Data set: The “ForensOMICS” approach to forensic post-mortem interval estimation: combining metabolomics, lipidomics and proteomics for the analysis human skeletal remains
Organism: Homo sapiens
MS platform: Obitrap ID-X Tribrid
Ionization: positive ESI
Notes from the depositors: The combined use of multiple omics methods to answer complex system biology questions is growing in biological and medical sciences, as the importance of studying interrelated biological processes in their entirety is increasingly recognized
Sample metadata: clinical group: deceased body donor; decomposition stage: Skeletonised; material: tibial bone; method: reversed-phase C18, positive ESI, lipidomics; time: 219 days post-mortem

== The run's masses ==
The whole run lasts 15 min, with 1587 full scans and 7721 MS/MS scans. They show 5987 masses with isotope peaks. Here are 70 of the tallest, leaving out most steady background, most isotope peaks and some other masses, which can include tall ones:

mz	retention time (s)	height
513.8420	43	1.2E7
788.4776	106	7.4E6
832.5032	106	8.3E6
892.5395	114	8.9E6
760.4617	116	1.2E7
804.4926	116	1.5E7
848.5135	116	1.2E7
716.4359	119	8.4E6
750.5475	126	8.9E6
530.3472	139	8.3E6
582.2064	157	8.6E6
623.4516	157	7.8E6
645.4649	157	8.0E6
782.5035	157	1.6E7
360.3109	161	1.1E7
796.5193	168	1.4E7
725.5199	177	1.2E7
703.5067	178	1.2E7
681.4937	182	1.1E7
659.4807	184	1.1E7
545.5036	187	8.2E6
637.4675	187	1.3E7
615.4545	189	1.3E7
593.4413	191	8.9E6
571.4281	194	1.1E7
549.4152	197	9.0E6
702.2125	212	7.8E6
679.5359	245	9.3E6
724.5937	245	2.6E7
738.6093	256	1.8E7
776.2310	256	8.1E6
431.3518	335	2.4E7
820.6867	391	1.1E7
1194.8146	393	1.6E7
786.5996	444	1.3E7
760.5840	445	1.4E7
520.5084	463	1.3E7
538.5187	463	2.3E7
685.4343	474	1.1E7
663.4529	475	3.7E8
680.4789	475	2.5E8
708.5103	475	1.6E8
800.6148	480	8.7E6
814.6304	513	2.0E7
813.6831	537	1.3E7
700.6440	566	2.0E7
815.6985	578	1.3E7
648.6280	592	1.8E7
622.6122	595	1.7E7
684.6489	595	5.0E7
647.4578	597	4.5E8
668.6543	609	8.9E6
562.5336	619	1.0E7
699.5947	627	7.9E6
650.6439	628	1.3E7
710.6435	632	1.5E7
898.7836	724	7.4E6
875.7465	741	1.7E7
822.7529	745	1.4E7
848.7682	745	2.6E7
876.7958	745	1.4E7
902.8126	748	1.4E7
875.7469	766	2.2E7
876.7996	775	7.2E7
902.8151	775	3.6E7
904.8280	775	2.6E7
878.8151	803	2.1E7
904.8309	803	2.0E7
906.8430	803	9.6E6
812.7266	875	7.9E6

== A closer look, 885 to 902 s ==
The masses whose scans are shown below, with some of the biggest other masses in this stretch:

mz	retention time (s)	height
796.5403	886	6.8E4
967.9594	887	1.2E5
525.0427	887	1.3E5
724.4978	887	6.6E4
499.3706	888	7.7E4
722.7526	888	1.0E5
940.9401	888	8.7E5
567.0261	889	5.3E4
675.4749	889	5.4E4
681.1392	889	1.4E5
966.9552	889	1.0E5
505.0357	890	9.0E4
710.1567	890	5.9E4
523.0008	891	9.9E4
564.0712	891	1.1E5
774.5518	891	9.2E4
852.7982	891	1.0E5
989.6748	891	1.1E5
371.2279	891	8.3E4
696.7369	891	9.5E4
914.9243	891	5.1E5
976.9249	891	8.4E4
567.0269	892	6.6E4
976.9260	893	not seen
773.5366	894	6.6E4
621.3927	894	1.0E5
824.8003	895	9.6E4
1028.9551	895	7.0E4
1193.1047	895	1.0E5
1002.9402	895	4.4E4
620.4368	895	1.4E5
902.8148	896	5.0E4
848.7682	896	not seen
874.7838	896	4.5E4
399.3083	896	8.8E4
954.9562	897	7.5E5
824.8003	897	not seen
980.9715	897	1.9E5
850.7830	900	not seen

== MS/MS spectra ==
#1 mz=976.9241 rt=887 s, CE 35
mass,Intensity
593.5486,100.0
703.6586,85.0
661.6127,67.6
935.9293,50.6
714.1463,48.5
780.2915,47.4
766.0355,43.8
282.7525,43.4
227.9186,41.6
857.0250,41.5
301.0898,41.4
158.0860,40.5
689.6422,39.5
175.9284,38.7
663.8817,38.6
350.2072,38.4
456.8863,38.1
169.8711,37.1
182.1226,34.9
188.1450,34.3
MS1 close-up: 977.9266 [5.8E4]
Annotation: Level 3: TG 59:1 | C62H118O6 | [M+NH4]+.
Assigned peaks: 593.5486 C38H73O4+; 661.6127 C43H81O4+; 689.6422 C45H85O4+; 703.6586 C46H87O4+

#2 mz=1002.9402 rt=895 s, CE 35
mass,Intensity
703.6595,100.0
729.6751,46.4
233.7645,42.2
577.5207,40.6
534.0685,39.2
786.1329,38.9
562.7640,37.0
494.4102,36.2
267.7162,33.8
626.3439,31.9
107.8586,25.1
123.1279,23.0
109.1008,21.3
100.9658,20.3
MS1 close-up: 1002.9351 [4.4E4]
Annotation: Best ion formula, uncertain: C64H124NO6+.

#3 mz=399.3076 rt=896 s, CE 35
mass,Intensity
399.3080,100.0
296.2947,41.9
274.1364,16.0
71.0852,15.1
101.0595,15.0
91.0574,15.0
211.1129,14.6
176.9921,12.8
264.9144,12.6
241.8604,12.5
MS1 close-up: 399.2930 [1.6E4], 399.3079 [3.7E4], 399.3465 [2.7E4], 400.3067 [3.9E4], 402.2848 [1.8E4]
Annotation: Best ion formula, uncertain: C21H44NaO5+. This ion alone may not settle the call. The spectrum may be mixed.

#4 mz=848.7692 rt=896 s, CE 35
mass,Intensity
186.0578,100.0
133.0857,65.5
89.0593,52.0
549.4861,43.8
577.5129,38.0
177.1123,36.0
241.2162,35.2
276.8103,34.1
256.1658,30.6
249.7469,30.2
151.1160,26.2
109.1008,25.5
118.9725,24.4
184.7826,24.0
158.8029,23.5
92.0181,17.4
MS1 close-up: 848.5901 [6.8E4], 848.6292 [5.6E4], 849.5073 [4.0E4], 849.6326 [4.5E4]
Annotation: Composition C53H102NO6+; not identified further.

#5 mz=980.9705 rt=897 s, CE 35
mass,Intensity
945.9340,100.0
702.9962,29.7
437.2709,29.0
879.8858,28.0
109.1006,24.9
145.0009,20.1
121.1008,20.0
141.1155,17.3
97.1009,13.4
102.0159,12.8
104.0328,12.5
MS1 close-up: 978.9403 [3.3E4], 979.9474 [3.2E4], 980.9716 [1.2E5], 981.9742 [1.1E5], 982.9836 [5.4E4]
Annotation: Neutral losses: H2O + NH3 to 945.9340. Fragments with one fitting formula: 121.1008 C9H13+, 109.1006 C8H13+, 97.1009 C7H13+. Formula: undetermined. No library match.

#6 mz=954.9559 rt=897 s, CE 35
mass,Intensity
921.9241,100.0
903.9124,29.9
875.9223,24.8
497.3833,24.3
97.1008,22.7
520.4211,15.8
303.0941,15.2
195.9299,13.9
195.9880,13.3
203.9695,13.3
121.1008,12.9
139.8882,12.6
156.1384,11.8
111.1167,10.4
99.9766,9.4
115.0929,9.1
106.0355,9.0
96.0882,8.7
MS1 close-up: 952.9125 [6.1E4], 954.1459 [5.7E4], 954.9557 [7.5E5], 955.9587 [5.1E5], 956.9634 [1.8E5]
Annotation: Fragments with one fitting formula: 156.1384 C9H18NO+, 121.1008 C9H13+, 111.1167 C8H15+, 97.1008 C7H13+. Formula: undetermined. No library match.

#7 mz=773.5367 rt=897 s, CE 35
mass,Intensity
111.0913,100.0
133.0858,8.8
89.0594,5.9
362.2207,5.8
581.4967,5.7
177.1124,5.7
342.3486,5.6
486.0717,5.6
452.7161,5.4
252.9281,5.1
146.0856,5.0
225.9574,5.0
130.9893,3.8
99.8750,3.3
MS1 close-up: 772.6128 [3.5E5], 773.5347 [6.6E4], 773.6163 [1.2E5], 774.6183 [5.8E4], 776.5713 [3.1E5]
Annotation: Fragments with one fitting formula: 111.0913 C6H11N2+, 89.0594 C4H9O2+. Formula: undetermined. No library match. The spectrum may be mixed.

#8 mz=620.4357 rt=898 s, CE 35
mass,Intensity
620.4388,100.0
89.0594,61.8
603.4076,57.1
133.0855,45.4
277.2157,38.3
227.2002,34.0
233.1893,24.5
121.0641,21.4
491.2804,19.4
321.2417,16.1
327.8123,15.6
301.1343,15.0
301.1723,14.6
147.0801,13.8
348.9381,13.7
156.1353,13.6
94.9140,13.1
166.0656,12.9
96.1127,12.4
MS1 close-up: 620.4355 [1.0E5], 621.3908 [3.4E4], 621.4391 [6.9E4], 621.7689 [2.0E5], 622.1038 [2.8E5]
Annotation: Neutral losses: NH3 to 603.4076. Fragments with one fitting formula: 89.0594 C4H9O2+. Formula: undetermined. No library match.

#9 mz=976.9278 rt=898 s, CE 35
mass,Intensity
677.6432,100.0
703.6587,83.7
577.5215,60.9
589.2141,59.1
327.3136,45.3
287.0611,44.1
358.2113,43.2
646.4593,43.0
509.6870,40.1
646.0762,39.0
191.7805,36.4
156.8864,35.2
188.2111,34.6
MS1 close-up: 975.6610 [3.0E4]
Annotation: Composition C62H122NO6+; not identified further. This scan alone may not settle the call.

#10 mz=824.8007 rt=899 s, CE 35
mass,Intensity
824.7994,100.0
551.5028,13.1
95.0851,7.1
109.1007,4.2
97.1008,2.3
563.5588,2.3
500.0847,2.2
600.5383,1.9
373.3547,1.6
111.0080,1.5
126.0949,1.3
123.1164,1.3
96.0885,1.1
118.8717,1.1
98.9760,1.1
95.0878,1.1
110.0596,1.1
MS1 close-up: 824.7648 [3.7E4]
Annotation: Fragments with one fitting formula: 123.1164 C9H15+, 110.0596 C6H8NO+, 109.1007 C8H13+, 97.1008 C7H13+, 95.0851 C7H11+. Formula: undetermined. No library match.

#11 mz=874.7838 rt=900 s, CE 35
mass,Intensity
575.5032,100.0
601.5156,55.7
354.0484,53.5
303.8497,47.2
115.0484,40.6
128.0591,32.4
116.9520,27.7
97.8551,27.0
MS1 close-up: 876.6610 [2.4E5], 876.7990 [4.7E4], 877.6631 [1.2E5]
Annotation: Ion C55H104NO6+, likely [M+NH4]+ of C55H100O6; structure open.

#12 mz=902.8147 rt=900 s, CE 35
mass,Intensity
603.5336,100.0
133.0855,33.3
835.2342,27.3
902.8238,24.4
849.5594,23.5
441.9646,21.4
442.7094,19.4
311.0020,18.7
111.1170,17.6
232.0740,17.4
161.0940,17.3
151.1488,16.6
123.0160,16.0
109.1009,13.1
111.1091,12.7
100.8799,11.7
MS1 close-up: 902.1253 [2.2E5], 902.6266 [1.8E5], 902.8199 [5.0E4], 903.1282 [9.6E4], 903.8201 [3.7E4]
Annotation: Best ion formula, uncertain: C57H108NO6+. The spectrum may be mixed.

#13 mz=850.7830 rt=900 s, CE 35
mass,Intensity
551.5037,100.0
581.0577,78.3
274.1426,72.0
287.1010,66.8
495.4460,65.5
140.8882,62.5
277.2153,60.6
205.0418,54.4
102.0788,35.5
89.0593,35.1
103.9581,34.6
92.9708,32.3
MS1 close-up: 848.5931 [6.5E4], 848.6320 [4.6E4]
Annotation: Best ion formula, uncertain: C53H104NO6+.

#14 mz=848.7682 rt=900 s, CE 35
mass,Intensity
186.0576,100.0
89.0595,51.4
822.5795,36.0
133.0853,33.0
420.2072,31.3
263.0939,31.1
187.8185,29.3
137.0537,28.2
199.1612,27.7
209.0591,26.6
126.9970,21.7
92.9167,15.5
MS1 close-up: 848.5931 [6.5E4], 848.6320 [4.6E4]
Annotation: Composition C53H102NO6+; not identified further. This scan alone may not settle the call. Some main peaks are unassigned, so the spectrum may be mixed.

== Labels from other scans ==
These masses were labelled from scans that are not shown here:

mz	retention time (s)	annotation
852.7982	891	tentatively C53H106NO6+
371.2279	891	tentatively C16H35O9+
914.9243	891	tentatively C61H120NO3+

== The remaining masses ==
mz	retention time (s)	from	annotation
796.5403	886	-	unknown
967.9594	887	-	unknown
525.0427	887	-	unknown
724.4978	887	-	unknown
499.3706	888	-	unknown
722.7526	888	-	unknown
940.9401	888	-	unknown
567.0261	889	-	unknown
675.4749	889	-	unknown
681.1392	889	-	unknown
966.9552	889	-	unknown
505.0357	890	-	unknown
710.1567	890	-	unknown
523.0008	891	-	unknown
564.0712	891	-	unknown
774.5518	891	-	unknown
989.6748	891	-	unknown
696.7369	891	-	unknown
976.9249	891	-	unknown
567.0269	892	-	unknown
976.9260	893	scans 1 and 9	TG 59:1, C62H118O6 [M+NH4]+ (not in the survey scan, so doubtful)
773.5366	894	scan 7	unknown
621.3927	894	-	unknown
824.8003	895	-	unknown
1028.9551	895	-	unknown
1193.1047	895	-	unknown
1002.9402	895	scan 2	tentatively C64H124NO6+
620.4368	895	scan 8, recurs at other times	unknown (perhaps background, or a peak's tail)
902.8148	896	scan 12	tentatively C57H108NO6+ (the spectrum may be mixed)
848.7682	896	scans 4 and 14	probably C53H102NO6+ (not in the survey scan, so doubtful)
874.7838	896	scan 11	probably C55H100O6 [M+NH4]+
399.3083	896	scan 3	tentatively C21H44NaO5+ (the spectrum may be mixed)
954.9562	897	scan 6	unknown
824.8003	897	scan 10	unknown
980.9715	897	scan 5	unknown
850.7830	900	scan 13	tentatively C53H104NO6+ (not in the survey scan, so doubtful)